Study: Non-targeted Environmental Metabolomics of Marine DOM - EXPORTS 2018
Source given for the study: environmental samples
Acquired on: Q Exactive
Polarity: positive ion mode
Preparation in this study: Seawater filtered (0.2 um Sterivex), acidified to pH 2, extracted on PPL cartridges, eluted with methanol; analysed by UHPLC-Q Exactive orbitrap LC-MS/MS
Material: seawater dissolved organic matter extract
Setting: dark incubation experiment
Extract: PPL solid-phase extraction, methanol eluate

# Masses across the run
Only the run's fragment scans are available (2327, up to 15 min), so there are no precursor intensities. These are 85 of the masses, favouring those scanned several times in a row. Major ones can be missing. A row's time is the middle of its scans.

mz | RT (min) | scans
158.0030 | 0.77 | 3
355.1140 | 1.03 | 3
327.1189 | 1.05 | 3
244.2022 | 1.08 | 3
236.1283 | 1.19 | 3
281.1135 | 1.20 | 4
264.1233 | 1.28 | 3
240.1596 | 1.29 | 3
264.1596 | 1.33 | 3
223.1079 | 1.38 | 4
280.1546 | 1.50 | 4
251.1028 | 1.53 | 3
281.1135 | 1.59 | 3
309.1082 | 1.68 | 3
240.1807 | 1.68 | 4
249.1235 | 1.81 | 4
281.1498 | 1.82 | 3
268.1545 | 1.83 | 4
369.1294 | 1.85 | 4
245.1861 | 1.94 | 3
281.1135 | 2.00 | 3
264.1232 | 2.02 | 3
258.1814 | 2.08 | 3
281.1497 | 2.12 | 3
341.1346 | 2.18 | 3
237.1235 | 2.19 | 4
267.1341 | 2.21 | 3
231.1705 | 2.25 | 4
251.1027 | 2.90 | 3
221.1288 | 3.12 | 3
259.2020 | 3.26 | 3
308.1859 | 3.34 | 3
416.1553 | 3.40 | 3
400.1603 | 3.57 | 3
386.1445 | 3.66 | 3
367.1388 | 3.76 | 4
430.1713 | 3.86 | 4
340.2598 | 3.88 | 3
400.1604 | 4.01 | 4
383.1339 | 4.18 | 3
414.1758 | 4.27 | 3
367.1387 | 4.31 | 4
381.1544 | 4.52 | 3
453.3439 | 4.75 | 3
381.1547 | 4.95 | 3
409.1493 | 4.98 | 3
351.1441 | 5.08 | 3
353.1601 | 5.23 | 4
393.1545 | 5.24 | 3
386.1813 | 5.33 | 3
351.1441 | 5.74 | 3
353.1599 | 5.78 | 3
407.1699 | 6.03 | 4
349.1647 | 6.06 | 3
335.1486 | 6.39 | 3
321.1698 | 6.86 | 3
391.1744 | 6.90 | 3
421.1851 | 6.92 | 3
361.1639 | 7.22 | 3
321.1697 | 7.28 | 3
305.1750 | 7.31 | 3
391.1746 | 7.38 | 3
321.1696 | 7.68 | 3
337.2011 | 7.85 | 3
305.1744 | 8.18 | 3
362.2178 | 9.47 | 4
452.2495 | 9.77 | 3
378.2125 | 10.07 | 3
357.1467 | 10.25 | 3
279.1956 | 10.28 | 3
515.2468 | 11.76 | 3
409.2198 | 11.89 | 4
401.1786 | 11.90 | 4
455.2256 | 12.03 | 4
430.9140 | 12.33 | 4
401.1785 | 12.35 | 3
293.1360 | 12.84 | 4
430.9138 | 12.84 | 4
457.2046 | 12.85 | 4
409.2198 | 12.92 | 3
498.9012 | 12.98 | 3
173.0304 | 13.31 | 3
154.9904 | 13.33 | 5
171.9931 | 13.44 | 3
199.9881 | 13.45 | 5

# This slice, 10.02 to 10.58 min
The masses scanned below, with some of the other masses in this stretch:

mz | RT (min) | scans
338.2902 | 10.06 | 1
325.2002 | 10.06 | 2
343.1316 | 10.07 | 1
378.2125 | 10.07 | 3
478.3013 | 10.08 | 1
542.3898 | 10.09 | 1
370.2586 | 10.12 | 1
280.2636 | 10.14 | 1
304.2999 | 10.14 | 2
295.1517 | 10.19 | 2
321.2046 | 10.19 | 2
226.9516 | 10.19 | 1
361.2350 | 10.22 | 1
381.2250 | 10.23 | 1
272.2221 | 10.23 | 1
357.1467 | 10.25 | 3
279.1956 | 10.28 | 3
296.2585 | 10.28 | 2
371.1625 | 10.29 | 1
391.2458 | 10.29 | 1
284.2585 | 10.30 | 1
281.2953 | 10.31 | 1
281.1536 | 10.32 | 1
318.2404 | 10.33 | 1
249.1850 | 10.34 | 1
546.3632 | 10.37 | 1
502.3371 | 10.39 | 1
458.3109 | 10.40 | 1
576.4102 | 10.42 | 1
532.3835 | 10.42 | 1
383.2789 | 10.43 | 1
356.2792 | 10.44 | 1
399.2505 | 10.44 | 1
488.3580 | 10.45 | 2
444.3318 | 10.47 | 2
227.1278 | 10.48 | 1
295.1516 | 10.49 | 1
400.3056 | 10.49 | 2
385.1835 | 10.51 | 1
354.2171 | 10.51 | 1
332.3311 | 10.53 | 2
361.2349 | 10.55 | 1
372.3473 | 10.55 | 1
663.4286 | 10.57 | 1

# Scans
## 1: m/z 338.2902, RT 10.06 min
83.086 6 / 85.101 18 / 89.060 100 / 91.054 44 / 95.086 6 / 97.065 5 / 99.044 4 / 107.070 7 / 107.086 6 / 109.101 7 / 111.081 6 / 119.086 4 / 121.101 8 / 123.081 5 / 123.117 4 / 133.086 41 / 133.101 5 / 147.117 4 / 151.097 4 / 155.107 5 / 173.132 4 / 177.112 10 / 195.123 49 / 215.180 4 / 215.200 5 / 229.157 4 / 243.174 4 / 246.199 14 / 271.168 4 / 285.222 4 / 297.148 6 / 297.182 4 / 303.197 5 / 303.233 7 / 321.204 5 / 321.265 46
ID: Tentatively 2-[2-[2-(2-nonoxyethoxy)ethoxy]ethoxy]ethanol, CCCCCCCCCOCCOCCOCCOCCO or a related isomer (C17H36O5, [M+NH4]+).
Possible structures for C17H36O5 [M+NH4]+ (probability): 2-[2-[2-(2-nonoxyethoxy)ethoxy]ethoxy]ethanol, CCCCCCCCCOCCOCCOCCOCCO 0.34; other 0.66

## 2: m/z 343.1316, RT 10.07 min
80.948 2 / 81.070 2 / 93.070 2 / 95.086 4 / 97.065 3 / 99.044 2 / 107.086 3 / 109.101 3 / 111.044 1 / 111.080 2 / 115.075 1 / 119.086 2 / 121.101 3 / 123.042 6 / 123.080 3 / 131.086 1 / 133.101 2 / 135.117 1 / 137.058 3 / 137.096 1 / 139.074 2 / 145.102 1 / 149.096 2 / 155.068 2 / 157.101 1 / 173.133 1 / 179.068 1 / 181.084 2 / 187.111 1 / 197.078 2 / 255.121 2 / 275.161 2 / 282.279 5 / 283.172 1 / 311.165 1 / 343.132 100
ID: Low-mass fragments fit 121.101 C9H13+, 109.101 C8H13+, 107.086 C8H11+, 97.065 C6H9O+, 95.086 C7H11+.

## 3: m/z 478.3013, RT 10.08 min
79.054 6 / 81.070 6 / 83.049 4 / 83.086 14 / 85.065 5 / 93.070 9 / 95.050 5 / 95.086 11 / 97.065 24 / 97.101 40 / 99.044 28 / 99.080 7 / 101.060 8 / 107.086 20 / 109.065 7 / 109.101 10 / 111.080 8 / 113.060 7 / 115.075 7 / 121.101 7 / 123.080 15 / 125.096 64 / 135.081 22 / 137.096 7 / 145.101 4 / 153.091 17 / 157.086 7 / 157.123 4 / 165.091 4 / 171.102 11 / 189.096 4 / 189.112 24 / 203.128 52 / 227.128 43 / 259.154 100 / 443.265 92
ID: Fragments: 443.265 C23H39O8+, 259.154 C13H23O5+, 227.128 C12H19O4+, 203.128 C10H19O4+, 125.096 C8H13O+, 97.101 C7H13+. Ion formula probably C23H44NO9+.

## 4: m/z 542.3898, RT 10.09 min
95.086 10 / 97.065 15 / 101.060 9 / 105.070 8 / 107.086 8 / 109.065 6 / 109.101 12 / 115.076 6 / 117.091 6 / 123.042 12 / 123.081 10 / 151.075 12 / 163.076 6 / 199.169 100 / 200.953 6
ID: Fragment formulas: 199.169 C12H23O2+, 109.101 C8H13+, 97.065 C6H9O+. Tentatively CCCCCCCCCC(=O)OCCOCCOCCOCCOCCOCCOCCOCCO (C26H52O10, [M+NH4]+).
Possible structures for C26H52O10 [M+NH4]+ (probability): CCCCCCCCCC(=O)OCCOCCOCCOCCOCCOCCOCCOCCO 0.69; other 0.31

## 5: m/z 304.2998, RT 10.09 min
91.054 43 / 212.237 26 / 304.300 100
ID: Peaks explained: 212.237 C14H30N+, 91.054 C7H7+. [M]+ of C21H38N: Benzododecinium, CCCCCCCCCCCC[N+](C)(C)Cc1ccccc1, or an isomer much like it. Class: Benzene and substituted derivatives.

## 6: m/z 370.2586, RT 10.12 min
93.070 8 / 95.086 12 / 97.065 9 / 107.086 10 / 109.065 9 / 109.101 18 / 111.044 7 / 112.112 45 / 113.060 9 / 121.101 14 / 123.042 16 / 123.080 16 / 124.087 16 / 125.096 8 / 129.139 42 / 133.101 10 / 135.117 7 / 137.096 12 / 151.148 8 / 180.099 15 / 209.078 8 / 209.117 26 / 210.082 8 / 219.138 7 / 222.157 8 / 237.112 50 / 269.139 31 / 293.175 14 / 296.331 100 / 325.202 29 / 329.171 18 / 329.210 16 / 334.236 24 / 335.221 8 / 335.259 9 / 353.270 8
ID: Ion formula probably C20H36NO5+.

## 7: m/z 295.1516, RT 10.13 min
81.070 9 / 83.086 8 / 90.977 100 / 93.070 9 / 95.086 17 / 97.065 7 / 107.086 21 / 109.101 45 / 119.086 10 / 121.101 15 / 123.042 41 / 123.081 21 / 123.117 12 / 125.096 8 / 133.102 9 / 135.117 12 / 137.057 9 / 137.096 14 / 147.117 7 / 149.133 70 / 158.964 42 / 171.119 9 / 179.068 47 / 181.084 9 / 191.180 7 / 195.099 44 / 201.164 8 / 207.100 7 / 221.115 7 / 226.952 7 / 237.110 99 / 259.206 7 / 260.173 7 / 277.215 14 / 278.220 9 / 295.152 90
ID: Ion formula probably C14H24NaO5+.

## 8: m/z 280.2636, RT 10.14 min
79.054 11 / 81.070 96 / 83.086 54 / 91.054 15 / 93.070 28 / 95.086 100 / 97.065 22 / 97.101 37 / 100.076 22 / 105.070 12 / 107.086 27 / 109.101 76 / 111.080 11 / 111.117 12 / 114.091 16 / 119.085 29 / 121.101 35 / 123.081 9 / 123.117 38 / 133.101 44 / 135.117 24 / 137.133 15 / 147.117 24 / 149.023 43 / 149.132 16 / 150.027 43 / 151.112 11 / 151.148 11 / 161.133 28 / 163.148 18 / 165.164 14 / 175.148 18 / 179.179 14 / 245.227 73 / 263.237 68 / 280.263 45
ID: Assigned product ions: 245.227 C18H29+, 109.101 C8H13+, 95.086 C7H11+, 81.070 C6H9+. Probably FA 18:2 amide, C18H33NO, as [M+H]+.

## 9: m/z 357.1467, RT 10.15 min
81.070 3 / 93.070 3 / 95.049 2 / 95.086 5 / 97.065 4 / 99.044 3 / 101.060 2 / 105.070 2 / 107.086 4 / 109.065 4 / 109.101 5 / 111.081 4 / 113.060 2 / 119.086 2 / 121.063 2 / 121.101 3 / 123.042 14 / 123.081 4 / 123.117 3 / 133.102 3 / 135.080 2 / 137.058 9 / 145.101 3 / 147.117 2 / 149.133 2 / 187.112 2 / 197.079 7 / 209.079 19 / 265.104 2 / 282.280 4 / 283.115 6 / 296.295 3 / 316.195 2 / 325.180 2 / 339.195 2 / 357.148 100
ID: Low-mass fragments fit 109.101 C8H13+, 109.065 C7H9O+, 107.086 C8H11+, 97.065 C6H9O+, 95.086 C7H11+.

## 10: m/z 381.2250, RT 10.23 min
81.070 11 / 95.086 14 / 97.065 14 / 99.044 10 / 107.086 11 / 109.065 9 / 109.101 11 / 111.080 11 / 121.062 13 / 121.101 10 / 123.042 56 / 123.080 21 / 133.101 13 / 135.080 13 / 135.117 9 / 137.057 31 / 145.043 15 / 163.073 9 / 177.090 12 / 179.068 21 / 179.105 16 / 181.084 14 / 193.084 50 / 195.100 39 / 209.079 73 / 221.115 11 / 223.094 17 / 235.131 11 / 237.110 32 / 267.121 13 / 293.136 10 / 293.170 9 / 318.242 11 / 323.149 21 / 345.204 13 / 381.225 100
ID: Candidate ion formulas, none certain: C19H34NaO6+ 0.12. Losses from the precursor: 2 H2O to 345.204. Low-mass fragments fit 133.101 C10H13+, 111.080 C7H11O+, 107.086 C8H11+, 97.065 C6H9O+, 95.086 C7H11+.

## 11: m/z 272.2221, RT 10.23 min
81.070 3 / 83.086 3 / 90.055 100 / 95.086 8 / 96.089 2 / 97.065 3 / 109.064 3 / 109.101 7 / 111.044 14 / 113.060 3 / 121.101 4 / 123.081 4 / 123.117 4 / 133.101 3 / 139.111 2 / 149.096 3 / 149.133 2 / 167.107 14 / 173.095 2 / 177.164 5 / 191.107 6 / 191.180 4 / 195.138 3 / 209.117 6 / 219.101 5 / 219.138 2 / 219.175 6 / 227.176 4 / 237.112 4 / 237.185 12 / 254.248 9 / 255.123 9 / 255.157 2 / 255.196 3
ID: Peaks explained: 237.185 C15H25O2+, 111.044 C6H7O2+, 95.086 C7H11+, 90.055 C3H8NO2+. Composition C15H30NO3+; not identified further. Class: Carboxylic acids and derivatives.

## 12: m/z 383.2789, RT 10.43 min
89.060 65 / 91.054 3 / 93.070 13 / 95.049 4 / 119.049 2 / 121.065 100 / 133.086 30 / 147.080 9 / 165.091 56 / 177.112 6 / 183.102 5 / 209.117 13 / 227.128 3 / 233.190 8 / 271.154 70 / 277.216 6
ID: Peaks explained: 271.154 C14H23O5+, 209.117 C12H17O3+, 165.091 C10H13O2+, 147.080 C10H11O+, 121.065 C8H9O+, 93.070 C7H9+. [M+H]+ of C22H38O5, probably Triton X-45(n=4), CC(C)(C)CC(C)(C)c1ccc(OCCOCCOCCOCCO)cc1.
Possible structures for C22H38O5 [M+H]+ (probability): Triton X-45(n=4), CC(C)(C)CC(C)(C)c1ccc(OCCOCCOCCOCCO)cc1 0.76; other 0.24

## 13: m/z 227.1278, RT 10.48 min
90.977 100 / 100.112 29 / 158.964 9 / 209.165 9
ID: Composition C12H19O4+; not identified further. A better scan would help confirm this. Some main peaks are unassigned, so the spectrum may be mixed.

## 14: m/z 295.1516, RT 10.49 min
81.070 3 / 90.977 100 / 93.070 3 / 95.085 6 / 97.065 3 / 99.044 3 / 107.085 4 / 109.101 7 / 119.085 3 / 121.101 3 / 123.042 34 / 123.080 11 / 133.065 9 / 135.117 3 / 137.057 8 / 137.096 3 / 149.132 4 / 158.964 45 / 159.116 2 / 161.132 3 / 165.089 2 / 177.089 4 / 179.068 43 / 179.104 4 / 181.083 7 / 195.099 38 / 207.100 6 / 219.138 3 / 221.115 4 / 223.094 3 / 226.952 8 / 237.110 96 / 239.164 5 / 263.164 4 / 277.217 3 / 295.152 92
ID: Ion formula probably C14H24NaO5+.

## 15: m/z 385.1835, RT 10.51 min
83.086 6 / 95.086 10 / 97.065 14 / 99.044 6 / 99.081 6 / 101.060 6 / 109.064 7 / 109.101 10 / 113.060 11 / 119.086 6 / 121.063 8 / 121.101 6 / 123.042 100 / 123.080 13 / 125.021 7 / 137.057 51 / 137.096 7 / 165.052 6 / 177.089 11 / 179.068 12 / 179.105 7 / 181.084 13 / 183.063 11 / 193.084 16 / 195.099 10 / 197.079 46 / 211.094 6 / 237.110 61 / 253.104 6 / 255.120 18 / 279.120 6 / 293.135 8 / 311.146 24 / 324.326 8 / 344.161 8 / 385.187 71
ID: Candidate ion formulas, none certain: C17H30NaO8+ 0.32. Low-mass fragments fit 137.096 C9H13O+, 113.060 C6H9O2+, 109.101 C8H13+, 97.065 C6H9O+, 95.086 C7H11+.

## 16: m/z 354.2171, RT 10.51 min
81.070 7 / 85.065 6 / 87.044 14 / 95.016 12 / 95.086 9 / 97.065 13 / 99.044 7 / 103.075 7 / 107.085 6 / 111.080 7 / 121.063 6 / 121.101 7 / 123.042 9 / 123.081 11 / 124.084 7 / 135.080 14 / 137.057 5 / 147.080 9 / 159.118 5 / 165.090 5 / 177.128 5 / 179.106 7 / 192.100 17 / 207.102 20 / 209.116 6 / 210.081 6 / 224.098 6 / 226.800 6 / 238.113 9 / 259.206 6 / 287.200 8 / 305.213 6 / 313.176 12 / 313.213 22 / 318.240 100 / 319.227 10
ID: Losses from the precursor: HCl to 318.240. Low-mass fragments fit 135.080 C9H11O+, 121.101 C9H13+, 97.065 C6H9O+, 95.086 C7H11+, 87.044 C4H7O2+.

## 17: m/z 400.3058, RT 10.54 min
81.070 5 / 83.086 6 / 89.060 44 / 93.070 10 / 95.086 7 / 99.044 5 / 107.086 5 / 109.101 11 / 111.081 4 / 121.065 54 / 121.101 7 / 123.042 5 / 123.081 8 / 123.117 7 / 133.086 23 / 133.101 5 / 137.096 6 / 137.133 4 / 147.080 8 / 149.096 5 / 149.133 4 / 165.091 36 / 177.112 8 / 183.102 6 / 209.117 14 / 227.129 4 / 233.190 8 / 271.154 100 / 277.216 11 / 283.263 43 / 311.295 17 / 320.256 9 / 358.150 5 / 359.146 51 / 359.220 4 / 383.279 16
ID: Elutes with scan 12, and the two masses fit one molecule, C22H38O5, as [M+H]+ there and [M+NH4]+ here. So this ion is probably C22H42NO5+.
Possible structures for C22H38O5 [M+NH4]+ (probability): Triton X-45(n=4), CC(C)(C)CC(C)(C)c1ccc(OCCOCCOCCOCCO)cc1 0.10; other 0.90

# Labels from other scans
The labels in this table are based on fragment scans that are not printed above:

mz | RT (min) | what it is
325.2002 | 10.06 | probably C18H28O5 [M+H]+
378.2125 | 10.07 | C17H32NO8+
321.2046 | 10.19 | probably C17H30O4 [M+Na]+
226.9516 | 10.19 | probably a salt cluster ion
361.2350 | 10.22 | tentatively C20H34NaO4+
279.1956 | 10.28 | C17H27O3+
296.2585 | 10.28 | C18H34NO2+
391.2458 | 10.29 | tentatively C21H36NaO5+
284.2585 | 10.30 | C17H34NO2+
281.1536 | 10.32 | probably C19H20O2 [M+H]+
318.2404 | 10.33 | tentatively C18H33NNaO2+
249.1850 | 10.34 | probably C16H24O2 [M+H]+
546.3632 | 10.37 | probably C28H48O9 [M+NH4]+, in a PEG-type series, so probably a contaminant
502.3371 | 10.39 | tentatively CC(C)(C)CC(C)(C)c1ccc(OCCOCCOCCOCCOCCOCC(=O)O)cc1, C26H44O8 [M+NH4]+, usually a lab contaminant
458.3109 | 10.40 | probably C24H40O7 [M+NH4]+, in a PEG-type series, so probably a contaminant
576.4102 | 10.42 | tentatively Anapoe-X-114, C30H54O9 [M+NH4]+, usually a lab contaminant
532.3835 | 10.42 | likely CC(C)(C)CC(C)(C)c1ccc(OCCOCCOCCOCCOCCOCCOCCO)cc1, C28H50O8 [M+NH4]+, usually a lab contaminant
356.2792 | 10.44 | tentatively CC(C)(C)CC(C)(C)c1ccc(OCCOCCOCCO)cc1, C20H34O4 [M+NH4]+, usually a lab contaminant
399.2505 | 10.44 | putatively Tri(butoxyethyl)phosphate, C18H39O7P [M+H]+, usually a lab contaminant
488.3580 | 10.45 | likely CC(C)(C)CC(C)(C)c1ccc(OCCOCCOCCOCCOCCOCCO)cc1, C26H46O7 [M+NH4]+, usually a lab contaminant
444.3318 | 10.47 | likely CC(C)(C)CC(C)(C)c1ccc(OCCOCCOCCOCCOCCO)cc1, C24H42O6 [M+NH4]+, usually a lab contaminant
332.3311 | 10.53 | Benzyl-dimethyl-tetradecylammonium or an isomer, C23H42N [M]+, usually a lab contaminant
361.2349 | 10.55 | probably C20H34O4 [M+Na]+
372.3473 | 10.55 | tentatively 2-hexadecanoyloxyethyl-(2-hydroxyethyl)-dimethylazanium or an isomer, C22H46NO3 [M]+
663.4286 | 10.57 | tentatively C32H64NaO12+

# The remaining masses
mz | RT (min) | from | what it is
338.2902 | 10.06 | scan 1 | tentatively 2-[2-[2-(2-nonoxyethoxy)ethoxy]ethoxy]ethanol or an isomer, C17H36O5 [M+NH4]+, usually a lab contaminant
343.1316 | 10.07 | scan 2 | not assigned
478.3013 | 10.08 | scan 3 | tentatively C23H44NO9+
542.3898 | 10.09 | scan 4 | tentatively CCCCCCCCCC(=O)OCCOCCOCCOCCOCCOCCOCCOCCO, C26H52O10 [M+NH4]+, usually a lab contaminant
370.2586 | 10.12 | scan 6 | tentatively C20H36NO5+, in a PEG-type series, so probably a contaminant
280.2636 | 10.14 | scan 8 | likely FA 18:2 amide, C18H33NO [M+H]+
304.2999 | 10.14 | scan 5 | Benzododecinium or an isomer, C21H38N [M]+, usually a lab contaminant
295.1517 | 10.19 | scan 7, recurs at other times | tentatively C14H24NaO5+ (perhaps background, or a peak's tail)
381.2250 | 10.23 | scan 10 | not assigned
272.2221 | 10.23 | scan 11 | C15H30NO3+
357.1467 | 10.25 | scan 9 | not assigned
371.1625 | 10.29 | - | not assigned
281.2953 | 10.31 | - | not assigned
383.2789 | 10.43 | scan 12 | likely Triton X-45(n=4), C22H38O5 [M+H]+, usually a lab contaminant
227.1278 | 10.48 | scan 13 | probably C12H19O4+ (the spectrum may be mixed)
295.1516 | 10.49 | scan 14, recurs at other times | tentatively C14H24NaO5+ (perhaps background, or a peak's tail)
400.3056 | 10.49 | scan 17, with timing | probably [M+NH4]+ of the molecule that gives 383.2789 (likely Triton X-45(n=4)), usually a lab contaminant
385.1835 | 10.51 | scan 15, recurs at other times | not assigned (perhaps background, or a peak's tail)
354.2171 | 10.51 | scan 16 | not assigned

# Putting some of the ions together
- At 10.43 min, 2 masses probably come from one molecule, likely Triton X-45(n=4) (C22H38O5), usually a lab contaminant: 383.2789 [M+H]+ and 400.3056 [M+NH4]+.